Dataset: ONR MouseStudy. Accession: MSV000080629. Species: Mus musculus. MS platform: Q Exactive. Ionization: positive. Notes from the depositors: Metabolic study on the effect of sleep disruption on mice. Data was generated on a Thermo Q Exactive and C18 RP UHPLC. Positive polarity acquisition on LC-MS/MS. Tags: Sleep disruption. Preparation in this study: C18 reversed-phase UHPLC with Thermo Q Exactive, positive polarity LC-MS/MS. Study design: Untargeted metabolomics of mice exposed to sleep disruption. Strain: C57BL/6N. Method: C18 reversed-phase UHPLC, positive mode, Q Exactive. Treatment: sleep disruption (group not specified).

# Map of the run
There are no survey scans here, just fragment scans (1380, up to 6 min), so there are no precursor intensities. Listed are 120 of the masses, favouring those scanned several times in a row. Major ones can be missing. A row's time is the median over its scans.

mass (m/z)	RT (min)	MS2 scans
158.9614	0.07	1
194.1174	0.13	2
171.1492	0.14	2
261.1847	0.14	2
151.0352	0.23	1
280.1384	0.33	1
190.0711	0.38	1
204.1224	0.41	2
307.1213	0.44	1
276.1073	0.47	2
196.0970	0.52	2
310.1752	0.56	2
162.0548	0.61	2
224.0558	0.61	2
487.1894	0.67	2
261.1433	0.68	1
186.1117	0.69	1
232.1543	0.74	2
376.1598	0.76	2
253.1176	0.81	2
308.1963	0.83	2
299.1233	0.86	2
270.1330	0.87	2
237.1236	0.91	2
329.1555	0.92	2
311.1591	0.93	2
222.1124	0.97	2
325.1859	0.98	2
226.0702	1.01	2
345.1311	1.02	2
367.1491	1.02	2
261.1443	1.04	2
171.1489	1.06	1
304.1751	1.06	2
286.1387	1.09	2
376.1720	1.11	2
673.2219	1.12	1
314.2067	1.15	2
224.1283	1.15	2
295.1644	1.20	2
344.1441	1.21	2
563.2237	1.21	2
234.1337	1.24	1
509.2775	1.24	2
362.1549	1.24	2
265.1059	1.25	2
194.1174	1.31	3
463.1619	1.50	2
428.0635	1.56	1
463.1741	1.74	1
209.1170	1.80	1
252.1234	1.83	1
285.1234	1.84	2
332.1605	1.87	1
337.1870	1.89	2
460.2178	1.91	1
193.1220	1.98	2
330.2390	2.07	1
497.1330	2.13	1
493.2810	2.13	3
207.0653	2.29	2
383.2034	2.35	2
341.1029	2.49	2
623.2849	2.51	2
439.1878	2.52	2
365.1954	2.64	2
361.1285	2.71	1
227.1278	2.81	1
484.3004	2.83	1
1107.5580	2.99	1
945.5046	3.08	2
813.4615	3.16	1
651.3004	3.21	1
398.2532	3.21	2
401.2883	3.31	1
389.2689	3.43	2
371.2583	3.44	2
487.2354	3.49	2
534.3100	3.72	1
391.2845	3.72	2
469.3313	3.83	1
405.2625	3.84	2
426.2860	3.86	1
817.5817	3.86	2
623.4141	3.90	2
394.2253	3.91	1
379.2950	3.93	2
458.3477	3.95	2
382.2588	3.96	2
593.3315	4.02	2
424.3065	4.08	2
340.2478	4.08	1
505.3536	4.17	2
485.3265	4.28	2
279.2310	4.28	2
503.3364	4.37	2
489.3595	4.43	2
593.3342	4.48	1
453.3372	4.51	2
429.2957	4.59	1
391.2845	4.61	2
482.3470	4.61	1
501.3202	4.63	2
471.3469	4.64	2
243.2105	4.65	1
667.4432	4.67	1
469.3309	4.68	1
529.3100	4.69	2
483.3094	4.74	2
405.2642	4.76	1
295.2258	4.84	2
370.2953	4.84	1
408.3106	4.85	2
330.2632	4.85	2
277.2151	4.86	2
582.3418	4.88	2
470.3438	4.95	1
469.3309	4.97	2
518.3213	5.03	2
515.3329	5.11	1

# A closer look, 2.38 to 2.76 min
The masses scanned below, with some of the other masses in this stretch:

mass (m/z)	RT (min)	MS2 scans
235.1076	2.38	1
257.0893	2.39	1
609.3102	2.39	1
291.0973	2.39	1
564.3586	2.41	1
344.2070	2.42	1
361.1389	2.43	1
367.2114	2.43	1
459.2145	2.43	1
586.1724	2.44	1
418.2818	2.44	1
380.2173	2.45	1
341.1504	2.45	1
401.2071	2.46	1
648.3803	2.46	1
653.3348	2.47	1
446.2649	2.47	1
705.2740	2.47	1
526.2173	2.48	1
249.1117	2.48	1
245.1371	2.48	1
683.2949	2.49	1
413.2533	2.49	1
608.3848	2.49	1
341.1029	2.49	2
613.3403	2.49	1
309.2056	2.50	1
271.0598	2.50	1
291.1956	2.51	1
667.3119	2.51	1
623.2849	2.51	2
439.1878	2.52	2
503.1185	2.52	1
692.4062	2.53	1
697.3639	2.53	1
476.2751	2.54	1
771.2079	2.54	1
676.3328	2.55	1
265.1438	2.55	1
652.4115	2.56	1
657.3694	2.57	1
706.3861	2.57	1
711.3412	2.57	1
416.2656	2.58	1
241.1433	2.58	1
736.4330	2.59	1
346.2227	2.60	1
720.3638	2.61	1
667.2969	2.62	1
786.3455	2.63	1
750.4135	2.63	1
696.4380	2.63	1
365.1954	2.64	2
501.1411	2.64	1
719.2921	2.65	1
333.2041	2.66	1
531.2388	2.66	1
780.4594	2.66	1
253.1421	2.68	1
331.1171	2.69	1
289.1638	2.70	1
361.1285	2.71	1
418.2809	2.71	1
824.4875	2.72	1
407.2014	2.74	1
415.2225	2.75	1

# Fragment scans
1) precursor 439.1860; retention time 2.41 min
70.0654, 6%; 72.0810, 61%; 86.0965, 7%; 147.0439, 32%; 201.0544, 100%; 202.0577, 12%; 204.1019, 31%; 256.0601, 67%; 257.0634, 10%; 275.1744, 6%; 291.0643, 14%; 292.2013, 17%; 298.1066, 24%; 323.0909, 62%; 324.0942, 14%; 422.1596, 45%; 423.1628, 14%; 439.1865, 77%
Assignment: Ion C24H27N2O6+, likely [M+H]+ of C24H26N2O6; structure open. (p = 0.86).
Peak formulas, by exact mass: 70.0654 C4H8N+; 72.0810 C4H10N+; 86.0965 C5H12N+; 147.0439 C9H7O2+; 201.0544 C12H9O3+; 204.1019 C12H14NO2+; 256.0601 C14H10NO4+; 275.1744 C16H23N2O2+; 291.0643 C18H11O4+; 298.1066 C17H16NO4+; 323.0909 C19H15O5+; 422.1596 C24H24NO6+ (NH3 lost); 439.1865 C24H27N2O6+ precursor

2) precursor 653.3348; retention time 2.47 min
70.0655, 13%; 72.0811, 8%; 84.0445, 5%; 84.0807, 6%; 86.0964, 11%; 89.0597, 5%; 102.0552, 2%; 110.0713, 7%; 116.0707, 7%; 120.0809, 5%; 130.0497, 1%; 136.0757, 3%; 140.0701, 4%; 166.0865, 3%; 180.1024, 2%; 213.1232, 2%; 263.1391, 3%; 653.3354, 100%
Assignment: By mass alone: 136.0757 C8H10NO+, 130.0497 C5H8NO3+, 120.0809 C8H10N+, 116.0707 C5H10NO2+, 102.0552 C4H8NO2+, 89.0597 C4H9O2+, 86.0964 C5H12N+, 84.0807 C5H10N+, 84.0445 C4H6NO+, 72.0811 C4H10N+, 70.0655 C4H8N+. Often a marker: 136.0757 (tyrosine immonium), 120.0809 (phenylalanine immonium), 89.0597 (polyethylene glycol unit); isomers are possible. No formula scored well. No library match.

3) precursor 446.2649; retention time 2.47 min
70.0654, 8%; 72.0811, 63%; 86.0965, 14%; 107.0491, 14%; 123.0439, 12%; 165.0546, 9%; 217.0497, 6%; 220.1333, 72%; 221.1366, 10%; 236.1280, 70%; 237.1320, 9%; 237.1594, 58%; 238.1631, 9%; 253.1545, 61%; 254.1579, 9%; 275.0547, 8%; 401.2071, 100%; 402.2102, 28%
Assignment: Tentative composition C24H36N3O5+. This scan alone may not settle the call. (p = 0.79).
Peak formulas, by exact mass: 70.0654 C4H8N+; 72.0811 C4H10N+; 86.0965 C5H12N+; 107.0491 C7H7O+; 123.0439 C7H7O2+; 165.0546 C9H9O3+; 217.0497 C12H9O4+; 220.1333 C13H18NO2+; 236.1280 C13H18NO3+; 237.1594 C13H21N2O2+; 253.1545 C13H21N2O3+; 401.2071 C22H29N2O5+ (C2H7N lost)

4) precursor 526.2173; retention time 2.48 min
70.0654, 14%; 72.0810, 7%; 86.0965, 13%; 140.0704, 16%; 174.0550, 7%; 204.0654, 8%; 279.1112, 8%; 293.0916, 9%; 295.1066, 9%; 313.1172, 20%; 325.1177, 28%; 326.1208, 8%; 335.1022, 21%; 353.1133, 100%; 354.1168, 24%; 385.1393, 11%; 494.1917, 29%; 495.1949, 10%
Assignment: Tentative composition C27H32N3O8+. (p = 0.53).
Peak formulas, by exact mass: 70.0654 C4H8N+; 72.0810 C4H10N+; 86.0965 C5H12N+; 140.0704 C7H10NO2+; 174.0550 C10H8NO2+; 204.0654 C11H10NO3+; 293.0916 C17H13N2O3+; 295.1066 C17H15N2O3+; 313.1172 C17H17N2O4+; 325.1177 C18H17N2O4+; 335.1022 C19H15N2O4+; 353.1133 C19H17N2O5+; 385.1393 C20H21N2O6+; 494.1917 C26H28N3O7+ (CH4O lost)

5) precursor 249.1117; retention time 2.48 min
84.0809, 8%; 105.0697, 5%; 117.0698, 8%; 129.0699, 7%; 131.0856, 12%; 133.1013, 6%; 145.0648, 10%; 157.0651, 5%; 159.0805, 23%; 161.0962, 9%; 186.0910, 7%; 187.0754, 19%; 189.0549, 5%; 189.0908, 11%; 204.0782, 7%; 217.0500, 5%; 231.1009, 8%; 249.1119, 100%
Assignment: Mass differences fit H2O to 231.1009, C2H4O2 to 189.0908, C5H8O4 to 117.0698. By mass alone: 133.1013 C10H13+, 131.0856 C10H11+, 129.0699 C10H9+, 117.0698 C9H9+, 105.0697 C8H9+, 84.0809 C5H10N+. Often a marker: 84.0809 (lysine or pipecolate immonium); isomers are possible. No formula scored well. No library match.

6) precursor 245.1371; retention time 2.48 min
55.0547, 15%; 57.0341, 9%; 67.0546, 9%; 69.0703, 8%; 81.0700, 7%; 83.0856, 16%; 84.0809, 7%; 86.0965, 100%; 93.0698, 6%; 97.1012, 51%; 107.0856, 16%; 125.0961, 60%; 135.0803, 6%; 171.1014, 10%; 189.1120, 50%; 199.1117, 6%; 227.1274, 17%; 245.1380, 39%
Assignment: Mass differences fit H2O to 227.1274, C6H10O5 to 83.0856. By mass alone: 125.0961 C8H13O+, 107.0856 C8H11+, 97.1012 C7H13+, 93.0698 C7H9+, 86.0965 C5H12N+, 84.0809 C5H10N+, 83.0856 C6H11+, 81.0700 C6H9+, 69.0703 C5H9+, 67.0546 C5H7+, 57.0341 C3H5O+, 55.0547 C4H7+. Often a marker: 86.0965 (leucine or isoleucine immonium); isomers are possible. No formula scored well. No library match.

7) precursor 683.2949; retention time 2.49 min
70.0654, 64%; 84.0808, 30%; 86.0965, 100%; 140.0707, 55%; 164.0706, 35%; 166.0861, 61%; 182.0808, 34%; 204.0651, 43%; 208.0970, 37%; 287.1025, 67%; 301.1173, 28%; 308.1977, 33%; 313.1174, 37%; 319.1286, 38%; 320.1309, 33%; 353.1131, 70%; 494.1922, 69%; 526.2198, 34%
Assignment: By mass alone: 140.0707 C7H10NO2+, 86.0965 C5H12N+, 84.0808 C5H10N+, 70.0654 C4H8N+. Often a marker: 86.0965 (leucine or isoleucine immonium), 84.0808 (lysine or pipecolate immonium), 70.0654 (proline immonium); isomers are possible. No formula scored well. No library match.

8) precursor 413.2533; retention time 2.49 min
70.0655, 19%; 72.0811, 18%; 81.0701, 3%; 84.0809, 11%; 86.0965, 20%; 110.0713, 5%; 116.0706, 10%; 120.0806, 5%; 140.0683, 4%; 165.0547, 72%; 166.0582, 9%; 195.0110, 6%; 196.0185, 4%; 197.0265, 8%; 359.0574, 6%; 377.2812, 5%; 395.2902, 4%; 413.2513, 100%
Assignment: By mass alone: 120.0806 C8H10N+, 116.0706 C5H10NO2+, 86.0965 C5H12N+, 84.0809 C5H10N+, 72.0811 C4H10N+, 70.0655 C4H8N+. Often a marker: 86.0965 (leucine or isoleucine immonium), 70.0655 (proline immonium); isomers are possible. No formula scored well. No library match.

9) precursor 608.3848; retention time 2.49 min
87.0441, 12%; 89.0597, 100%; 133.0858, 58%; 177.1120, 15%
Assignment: Level 3: C26H54O14 | [M+NH4]+ | HO-PEG13-OH or isomer | OCCOCCOCCOCCOCCOCCOCCOCCOCCOCCOCCOCCOCCO.
Peak formulas, by exact mass: 87.0441 C4H7O2+; 89.0597 C4H9O2+; 133.0858 C6H13O3+; 177.1120 C8H17O4+

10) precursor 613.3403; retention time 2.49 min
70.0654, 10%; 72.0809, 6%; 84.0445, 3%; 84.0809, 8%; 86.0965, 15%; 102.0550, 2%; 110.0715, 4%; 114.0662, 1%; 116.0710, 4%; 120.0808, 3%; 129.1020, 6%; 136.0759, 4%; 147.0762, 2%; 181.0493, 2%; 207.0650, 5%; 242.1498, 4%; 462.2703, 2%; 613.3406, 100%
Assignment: Comes out with scan 9, and the two masses fit one molecule, C26H54O14, as [M+NH4]+ there and [M+Na]+ here. From this scan alone: By mass alone: 147.0762 C5H11N2O3+, 136.0759 C8H10NO+, 120.0808 C8H10N+, 116.0710 C5H10NO2+, 102.0550 C4H8NO2+, 86.0965 C5H12N+, 84.0809 C5H10N+, 84.0445 C4H6NO+, 72.0809 C4H10N+, 70.0654 C4H8N+. Often a marker: 136.0759 (tyrosine immonium), 120.0808 (phenylalanine immonium), 86.0965 (leucine or isoleucine immonium); isomers are possible. No formula scored well. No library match.

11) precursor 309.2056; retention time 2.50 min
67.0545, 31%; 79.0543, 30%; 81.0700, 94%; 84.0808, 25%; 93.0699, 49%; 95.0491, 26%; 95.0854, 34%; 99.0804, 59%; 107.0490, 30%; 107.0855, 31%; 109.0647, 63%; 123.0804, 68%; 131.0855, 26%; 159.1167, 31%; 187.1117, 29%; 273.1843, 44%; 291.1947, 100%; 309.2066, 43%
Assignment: Mass differences fit H2O to 291.1947, 2 H2O to 273.1843. By mass alone: 159.1167 C12H15+, 131.0855 C10H11+, 123.0804 C8H11O+, 107.0855 C8H11+, 95.0854 C7H11+, 93.0699 C7H9+, 84.0808 C5H10N+, 81.0700 C6H9+, 79.0543 C6H7+, 67.0545 C5H7+. Often a marker: 84.0808 (lysine or pipecolate immonium); isomers are possible. No formula scored well. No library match.

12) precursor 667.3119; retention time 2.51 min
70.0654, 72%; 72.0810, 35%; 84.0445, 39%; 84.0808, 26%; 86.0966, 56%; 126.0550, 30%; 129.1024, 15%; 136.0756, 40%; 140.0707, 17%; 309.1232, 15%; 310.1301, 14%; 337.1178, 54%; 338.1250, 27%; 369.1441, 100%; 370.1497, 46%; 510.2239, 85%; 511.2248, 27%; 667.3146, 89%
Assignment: By mass alone: 140.0707 C7H10NO2+, 129.1024 C6H13N2O+, 126.0550 C6H8NO2+, 86.0966 C5H12N+, 84.0808 C5H10N+, 84.0445 C4H6NO+, 72.0810 C4H10N+, 70.0654 C4H8N+. Often a marker: 86.0966 (leucine or isoleucine immonium), 84.0808 (lysine or pipecolate immonium), 84.0445 (glutamate or glutamine fragment); isomers are possible. No formula scored well. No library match.

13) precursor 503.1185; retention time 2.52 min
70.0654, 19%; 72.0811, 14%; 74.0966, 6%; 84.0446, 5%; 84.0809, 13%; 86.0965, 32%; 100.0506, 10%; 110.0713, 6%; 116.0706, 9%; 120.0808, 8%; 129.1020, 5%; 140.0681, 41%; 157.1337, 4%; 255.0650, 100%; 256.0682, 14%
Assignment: By mass alone: 120.0808 C8H10N+, 116.0706 C5H10NO2+, 86.0965 C5H12N+, 84.0809 C5H10N+, 74.0966 C4H12N+, 72.0811 C4H10N+, 70.0654 C4H8N+. Often a marker: 86.0965 (leucine or isoleucine immonium), 70.0654 (proline immonium); isomers are possible. No formula scored well. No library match.

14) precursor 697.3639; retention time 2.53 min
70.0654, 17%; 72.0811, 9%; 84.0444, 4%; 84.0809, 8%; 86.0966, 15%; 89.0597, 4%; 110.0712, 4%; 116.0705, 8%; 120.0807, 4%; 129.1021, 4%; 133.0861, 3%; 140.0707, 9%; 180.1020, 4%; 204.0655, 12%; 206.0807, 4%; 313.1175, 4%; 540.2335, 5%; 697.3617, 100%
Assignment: By mass alone: 140.0707 C7H10NO2+, 133.0861 C6H13O3+, 120.0807 C8H10N+, 116.0705 C5H10NO2+, 110.0712 C5H8N3+, 89.0597 C4H9O2+, 86.0966 C5H12N+, 84.0809 C5H10N+, 84.0444 C4H6NO+, 72.0811 C4H10N+, 70.0654 C4H8N+. Often a marker: 133.0861 (polyethylene glycol unit), 120.0807 (phenylalanine immonium), 110.0712 (histidine immonium); isomers are possible. No formula scored well. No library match.

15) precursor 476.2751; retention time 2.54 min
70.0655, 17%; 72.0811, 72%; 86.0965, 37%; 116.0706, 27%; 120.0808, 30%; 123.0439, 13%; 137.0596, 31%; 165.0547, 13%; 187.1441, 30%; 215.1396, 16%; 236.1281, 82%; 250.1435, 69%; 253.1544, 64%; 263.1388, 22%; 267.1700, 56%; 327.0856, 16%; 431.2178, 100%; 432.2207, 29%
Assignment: Mass differences fit C2H7N to 431.2178. By mass alone: 120.0808 C8H10N+, 116.0706 C5H10NO2+, 86.0965 C5H12N+, 72.0811 C4H10N+, 70.0655 C4H8N+. Often a marker: 120.0808 (phenylalanine immonium), 86.0965 (leucine or isoleucine immonium), 70.0655 (proline immonium); isomers are possible. Tentative formulas, best first: C25H38N3O6+ 0.16. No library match.

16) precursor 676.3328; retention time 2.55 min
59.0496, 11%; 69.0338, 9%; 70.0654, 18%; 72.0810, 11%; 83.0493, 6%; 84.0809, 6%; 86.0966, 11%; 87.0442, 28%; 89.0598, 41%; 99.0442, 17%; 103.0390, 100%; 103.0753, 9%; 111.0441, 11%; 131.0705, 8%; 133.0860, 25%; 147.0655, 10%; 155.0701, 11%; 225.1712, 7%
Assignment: Ion C28H50N7O10S+, likely [M+H]+ of C28H49N7O10S; structure open. (p = 0.81). Likely class: Carboxylic acids and derivatives. This scan alone may not settle the call.
Peak formulas, by exact mass: 59.0496 C3H7O+; 69.0338 C4H5O+; 70.0654 C4H8N+; 72.0810 C4H10N+; 83.0493 C5H7O+; 84.0809 C5H10N+; 86.0966 C5H12N+; 87.0442 C4H7O2+; 89.0598 C4H9O2+; 99.0442 C5H7O2+; 103.0390 C4H7O3+; 103.0753 C5H11O2+; 111.0441 C6H7O2+; 131.0705 C6H11O3+; 133.0860 C6H13O3+; 147.0655 C6H11O4+; 225.1712 C11H21N4O+

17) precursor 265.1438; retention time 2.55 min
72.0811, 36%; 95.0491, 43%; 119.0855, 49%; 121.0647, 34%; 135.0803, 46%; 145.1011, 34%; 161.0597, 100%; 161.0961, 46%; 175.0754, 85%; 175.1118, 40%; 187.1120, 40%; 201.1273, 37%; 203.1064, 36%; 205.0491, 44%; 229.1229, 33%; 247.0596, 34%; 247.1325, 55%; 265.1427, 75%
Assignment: Mass differences fit H2O to 247.1325, 2 H2O to 229.1229, CH2O2 + H2O to 201.1273, C6H10O4 to 119.0855. By mass alone: 145.1011 C11H13+, 119.0855 C9H11+, 95.0491 C6H7O+, 72.0811 C4H10N+. No formula scored well. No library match.

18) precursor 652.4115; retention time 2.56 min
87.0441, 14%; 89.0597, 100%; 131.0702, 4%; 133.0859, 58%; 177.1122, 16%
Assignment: Formula C28H58O15, ion [M+NH4]+. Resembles HO-PEG14-OH (C(COCCOCCOCCOCCO)OCCOCCOCCOCCOCCOCCOCCOCCOCCO) but not peak for peak; possibly an isomer.
Peak formulas, by exact mass: 87.0441 C4H7O2+; 89.0597 C4H9O2+; 131.0702 C6H11O3+; 133.0859 C6H13O3+; 177.1122 C8H17O4+

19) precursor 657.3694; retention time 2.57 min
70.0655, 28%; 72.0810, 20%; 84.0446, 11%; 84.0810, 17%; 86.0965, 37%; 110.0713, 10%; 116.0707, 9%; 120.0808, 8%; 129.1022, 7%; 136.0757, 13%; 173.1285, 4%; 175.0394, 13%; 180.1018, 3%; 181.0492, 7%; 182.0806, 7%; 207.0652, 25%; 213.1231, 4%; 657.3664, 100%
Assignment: Comes out with scan 18, and together they fit one molecule, C28H58O15, as [M+NH4]+ there and [M+Na]+ here. Without that clue: By mass alone: 173.1285 C8H17N2O2+, 120.0808 C8H10N+, 116.0707 C5H10NO2+, 86.0965 C5H12N+, 84.0810 C5H10N+, 84.0446 C4H6NO+, 72.0810 C4H10N+, 70.0655 C4H8N+. Often a marker: 120.0808 (phenylalanine immonium), 86.0965 (leucine or isoleucine immonium), 84.0810 (lysine or pipecolate immonium); isomers are possible. No formula scored well. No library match.

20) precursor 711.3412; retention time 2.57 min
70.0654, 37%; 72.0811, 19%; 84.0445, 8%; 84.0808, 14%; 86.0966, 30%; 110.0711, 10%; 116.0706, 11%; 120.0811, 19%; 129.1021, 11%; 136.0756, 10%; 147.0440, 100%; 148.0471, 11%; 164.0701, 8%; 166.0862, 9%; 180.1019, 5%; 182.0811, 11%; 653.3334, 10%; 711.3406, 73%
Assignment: By mass alone: 120.0811 C8H10N+, 116.0706 C5H10NO2+, 110.0711 C5H8N3+, 86.0966 C5H12N+, 84.0808 C5H10N+, 84.0445 C4H6NO+, 72.0811 C4H10N+, 70.0654 C4H8N+. Often a marker: 120.0811 (phenylalanine immonium), 86.0966 (leucine or isoleucine immonium), 70.0654 (proline immonium); isomers are possible. No formula scored well. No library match.

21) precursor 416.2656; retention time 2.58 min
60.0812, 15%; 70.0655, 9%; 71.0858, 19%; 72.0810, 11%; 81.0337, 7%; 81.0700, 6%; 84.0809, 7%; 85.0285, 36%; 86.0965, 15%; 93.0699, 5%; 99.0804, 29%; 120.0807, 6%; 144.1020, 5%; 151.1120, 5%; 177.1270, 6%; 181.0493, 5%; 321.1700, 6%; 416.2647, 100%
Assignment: A weak lead: CAR 14:2;O3, C21H37NO7, [M+H]+. (p = 0.58).
Peak formulas, by exact mass: 60.0812 C3H10N+; 70.0655 C4H8N+; 71.0858 C5H11+; 72.0810 C4H10N+; 81.0337 C5H5O+; 81.0700 C6H9+; 84.0809 C5H10N+; 85.0285 C4H5O2+; 86.0965 C5H12N+; 93.0699 C7H9+; 99.0804 C6H11O+; 120.0807 C8H10N+; 144.1020 C7H14NO2+; 151.1120 C10H15O+; 177.1270 C12H17O+; 181.0493 C9H9O4+; 321.1700 C18H25O5+; 416.2647 C21H38NO7+ precursor

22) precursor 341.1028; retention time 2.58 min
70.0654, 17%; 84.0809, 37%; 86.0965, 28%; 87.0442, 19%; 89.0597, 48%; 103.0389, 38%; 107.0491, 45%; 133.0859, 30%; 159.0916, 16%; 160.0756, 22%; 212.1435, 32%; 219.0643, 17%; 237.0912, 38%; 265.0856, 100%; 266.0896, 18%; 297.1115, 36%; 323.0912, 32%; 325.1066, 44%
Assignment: Mass differences fit H2O to 323.0912. By mass alone: 159.0916 C10H11N2+, 107.0491 C7H7O+, 103.0389 C4H7O3+, 89.0597 C4H9O2+, 87.0442 C4H7O2+, 86.0965 C5H12N+, 84.0809 C5H10N+, 70.0654 C4H8N+. Often a marker: 159.0916 (tryptophan immonium), 89.0597 (polyethylene glycol unit), 86.0965 (leucine or isoleucine immonium); isomers are possible. Tentative formulas, best first: C12H17N6O4S+ 0.34. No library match.

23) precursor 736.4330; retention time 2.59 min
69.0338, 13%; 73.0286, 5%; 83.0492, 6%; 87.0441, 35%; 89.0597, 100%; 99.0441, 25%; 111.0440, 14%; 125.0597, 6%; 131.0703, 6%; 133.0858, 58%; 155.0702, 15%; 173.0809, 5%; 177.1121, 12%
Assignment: Ion C32H66NO17+, likely [M+NH4]+ of C32H62O17; structure open. (p = 0.88).
Possible structures for C32H62O17 [M+NH4]+ (probability): OCCOCCOCCOCCOCCOCCOCCOC1COC2C(OCCOCCOCCOCCOCCOCCO)COC12 (in silico): 12%; something else: 88%
Peak formulas, by exact mass: 69.0338 C4H5O+; 73.0286 C3H5O2+; 83.0492 C5H7O+; 87.0441 C4H7O2+; 89.0597 C4H9O2+; 99.0441 C5H7O2+; 111.0440 C6H7O2+; 125.0597 C7H9O2+; 131.0703 C6H11O3+; 133.0858 C6H13O3+; 155.0702 C8H11O3+; 173.0809 C8H13O4+; 177.1121 C8H17O4+

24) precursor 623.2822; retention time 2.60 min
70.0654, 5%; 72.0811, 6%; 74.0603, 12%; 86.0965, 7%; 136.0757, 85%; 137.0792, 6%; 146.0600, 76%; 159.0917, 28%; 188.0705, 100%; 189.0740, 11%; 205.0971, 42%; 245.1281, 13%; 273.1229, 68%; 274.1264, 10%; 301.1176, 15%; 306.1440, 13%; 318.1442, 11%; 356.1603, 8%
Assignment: Tentative composition C31H39N6O8+. (p = 0.76).
Peak formulas, by exact mass: 70.0654 C4H8N+; 72.0811 C4H10N+; 74.0603 C3H8NO+; 86.0965 C5H12N+; 136.0757 C8H10NO+; 146.0600 C9H8NO+; 159.0917 C10H11N2+; 188.0705 C11H10NO2+; 205.0971 C11H13N2O2+; 245.1281 C14H17N2O2+; 273.1229 C15H17N2O3+; 301.1176 C16H17N2O4+; 306.1440 C15H20N3O4+; 318.1442 C16H20N3O4+; 356.1603 C19H22N3O4+

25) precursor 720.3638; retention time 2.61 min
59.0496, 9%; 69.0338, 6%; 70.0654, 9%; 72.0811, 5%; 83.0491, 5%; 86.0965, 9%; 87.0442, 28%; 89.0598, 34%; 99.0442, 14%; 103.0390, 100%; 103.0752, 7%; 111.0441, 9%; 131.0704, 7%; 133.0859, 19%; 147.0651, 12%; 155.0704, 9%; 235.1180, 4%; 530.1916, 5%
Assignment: Tentative formulas, best first: C30H58NO18+ 0.54. Under C30H58NO18+: fragments: 530.1916 C16H36NO18+, 235.1180 C10H19O6+, 155.0704 C8H11O3+, 147.0651 C6H11O4+, 133.0859 C6H13O3+, 131.0704 C6H11O3+, 111.0441 C6H7O2+, 103.0752 C5H11O2+, 103.0390 C4H7O3+, 99.0442 C5H7O2+, 89.0598 C4H9O2+, 87.0442 C4H7O2+, 83.0491 C5H7O+, 69.0338 C4H5O+, 59.0496 C3H7O+. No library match.

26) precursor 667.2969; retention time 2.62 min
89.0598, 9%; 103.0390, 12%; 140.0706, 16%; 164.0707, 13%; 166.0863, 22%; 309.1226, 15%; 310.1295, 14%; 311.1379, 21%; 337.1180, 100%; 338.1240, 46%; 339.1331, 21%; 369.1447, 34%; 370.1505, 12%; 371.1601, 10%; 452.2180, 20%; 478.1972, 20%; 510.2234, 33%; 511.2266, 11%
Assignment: Tentative composition C34H43N4O10+. (p = 0.72).
Peak formulas, by exact mass: 103.0390 C4H7O3+; 140.0706 C7H10NO2+; 164.0707 C9H10NO2+; 166.0863 C9H12NO2+; 309.1226 C18H17N2O3+; 310.1295 C15H20NO6+; 311.1379 C18H19N2O3+; 337.1180 C19H17N2O4+; 339.1331 C19H19N2O4+; 369.1447 C20H21N2O5+; 371.1601 C20H23N2O5+; 452.2180 C25H30N3O5+; 478.1972 C26H28N3O6+; 510.2234 C27H32N3O7+

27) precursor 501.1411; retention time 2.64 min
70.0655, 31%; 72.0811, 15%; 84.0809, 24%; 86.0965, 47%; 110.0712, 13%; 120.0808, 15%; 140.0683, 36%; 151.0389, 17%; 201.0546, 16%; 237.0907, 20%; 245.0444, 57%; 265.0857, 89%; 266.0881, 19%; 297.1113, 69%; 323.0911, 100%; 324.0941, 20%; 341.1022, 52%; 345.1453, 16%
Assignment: By mass alone: 120.0808 C8H10N+, 110.0712 C5H8N3+, 86.0965 C5H12N+, 84.0809 C5H10N+, 72.0811 C4H10N+, 70.0655 C4H8N+. Often a marker: 120.0808 (phenylalanine immonium), 86.0965 (leucine or isoleucine immonium), 84.0809 (lysine or pipecolate immonium); isomers are possible. No formula scored well. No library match.

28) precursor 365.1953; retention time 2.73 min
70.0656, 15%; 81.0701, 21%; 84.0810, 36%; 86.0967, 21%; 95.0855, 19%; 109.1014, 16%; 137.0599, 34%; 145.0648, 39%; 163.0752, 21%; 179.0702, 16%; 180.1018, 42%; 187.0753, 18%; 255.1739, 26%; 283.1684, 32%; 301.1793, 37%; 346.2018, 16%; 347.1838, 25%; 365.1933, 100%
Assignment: Mass differences fit H2O to 347.1838, CH2O2 + H2O to 301.1793. By mass alone: 109.1014 C8H13+, 95.0855 C7H11+, 86.0967 C5H12N+, 84.0810 C5H10N+, 81.0701 C6H9+, 70.0656 C4H8N+. Often a marker: 86.0967 (leucine or isoleucine immonium), 84.0810 (lysine or pipecolate immonium), 70.0656 (proline immonium); isomers are possible. No formula scored well. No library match.

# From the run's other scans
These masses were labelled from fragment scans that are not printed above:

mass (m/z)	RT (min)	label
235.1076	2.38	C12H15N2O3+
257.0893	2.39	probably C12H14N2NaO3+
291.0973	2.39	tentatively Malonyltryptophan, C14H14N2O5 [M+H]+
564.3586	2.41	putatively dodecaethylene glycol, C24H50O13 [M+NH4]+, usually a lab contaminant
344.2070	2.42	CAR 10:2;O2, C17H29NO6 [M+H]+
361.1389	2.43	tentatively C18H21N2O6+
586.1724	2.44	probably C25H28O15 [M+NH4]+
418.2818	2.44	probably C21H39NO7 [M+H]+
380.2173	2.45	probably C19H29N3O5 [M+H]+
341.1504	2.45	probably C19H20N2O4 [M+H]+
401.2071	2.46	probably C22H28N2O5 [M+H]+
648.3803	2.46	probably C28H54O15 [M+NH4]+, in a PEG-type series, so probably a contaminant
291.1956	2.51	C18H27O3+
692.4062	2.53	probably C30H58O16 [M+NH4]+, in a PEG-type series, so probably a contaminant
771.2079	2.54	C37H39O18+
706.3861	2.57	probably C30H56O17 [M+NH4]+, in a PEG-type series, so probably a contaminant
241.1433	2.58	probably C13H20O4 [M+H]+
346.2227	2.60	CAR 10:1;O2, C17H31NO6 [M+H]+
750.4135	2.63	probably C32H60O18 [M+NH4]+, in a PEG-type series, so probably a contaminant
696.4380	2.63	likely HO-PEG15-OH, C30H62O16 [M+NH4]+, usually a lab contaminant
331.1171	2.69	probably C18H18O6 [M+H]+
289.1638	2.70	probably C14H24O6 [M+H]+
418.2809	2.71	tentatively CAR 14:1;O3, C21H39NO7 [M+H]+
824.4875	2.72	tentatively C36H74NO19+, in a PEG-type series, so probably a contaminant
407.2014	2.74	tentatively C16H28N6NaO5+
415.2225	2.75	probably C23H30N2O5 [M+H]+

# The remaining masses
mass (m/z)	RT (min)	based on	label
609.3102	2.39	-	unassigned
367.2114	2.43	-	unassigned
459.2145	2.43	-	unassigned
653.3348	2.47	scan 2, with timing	probably [M+Na]+ of the molecule that gives 648.3803 (C28H54O15), in a PEG-type series, so probably a contaminant
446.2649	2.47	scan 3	tentatively C24H36N3O5+
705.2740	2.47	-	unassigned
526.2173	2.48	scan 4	tentatively C27H32N3O8+
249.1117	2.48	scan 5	unassigned
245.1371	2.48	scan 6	unassigned
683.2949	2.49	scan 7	unassigned
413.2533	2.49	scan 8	unassigned
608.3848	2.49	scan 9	tentatively HO-PEG13-OH or an isomer, C26H54O14 [M+NH4]+, usually a lab contaminant
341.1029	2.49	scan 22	unassigned
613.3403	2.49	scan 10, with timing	probably [M+Na]+ of the molecule that gives 608.3848 (tentatively HO-PEG13-OH or an isomer), usually a lab contaminant
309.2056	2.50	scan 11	unassigned
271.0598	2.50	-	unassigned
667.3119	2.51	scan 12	unassigned
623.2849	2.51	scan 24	tentatively C31H39N6O8+
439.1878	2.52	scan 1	probably C24H26N2O6 [M+H]+
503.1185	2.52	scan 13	unassigned
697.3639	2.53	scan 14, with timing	probably [M+Na]+ of the molecule that gives 692.4062 (C30H58O16), in a PEG-type series, so probably a contaminant
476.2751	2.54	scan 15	unassigned
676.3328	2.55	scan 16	probably C28H49N7O10S [M+H]+
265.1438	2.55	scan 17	unassigned
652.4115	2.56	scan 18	tentatively HO-PEG14-OH or an isomer, C28H58O15 [M+NH4]+, usually a lab contaminant
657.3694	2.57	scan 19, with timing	probably [M+Na]+ of the molecule that gives 652.4115 (tentatively HO-PEG14-OH or an isomer), usually a lab contaminant
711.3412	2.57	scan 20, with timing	probably [M+Na]+ of the molecule that gives 706.3861 (C30H56O17), in a PEG-type series, so probably a contaminant
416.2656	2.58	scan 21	tentatively CAR 14:2;O3, C21H37NO7 [M+H]+
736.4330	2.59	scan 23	probably C32H62O17 [M+NH4]+, in a PEG-type series, so probably a contaminant
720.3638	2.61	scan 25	unassigned
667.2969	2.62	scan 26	tentatively C34H43N4O10+
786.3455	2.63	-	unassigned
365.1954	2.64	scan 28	unassigned
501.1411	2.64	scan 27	unassigned
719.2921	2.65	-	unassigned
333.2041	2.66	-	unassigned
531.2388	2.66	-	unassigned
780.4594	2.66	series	probably an ethoxylated polymer, in a series with steps of C2H4O
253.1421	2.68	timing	probably [M+H-2H2O]+ of the molecule that gives 289.1638 (C14H24O6)
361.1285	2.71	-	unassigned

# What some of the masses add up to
- At 2.46 min, 2 masses probably come from one molecule, C28H54O15, in a PEG-type series, so probably a contaminant: 648.3803 [M+NH4]+ and 653.3348 [M+Na]+.
- At 2.49 min, 2 masses probably come from one molecule, tentatively HO-PEG13-OH or an isomer (C26H54O14), usually a lab contaminant: 608.3848 [M+NH4]+ and 613.3403 [M+Na]+.
- At 2.53 min, 2 masses probably come from one molecule, C30H58O16, in a PEG-type series, so probably a contaminant: 692.4062 [M+NH4]+ and 697.3639 [M+Na]+.
- At 2.56 min, 2 masses probably come from one molecule, tentatively HO-PEG14-OH or an isomer (C28H58O15), usually a lab contaminant: 652.4115 [M+NH4]+ and 657.3694 [M+Na]+.
- At 2.57 min, 2 masses probably come from one molecule, C30H56O17, in a PEG-type series, so probably a contaminant: 706.3861 [M+NH4]+ and 711.3412 [M+Na]+.
- At 2.70 min, 2 masses probably come from one molecule, C14H24O6: 289.1638 [M+H]+ and 253.1421 [M+H-2H2O]+.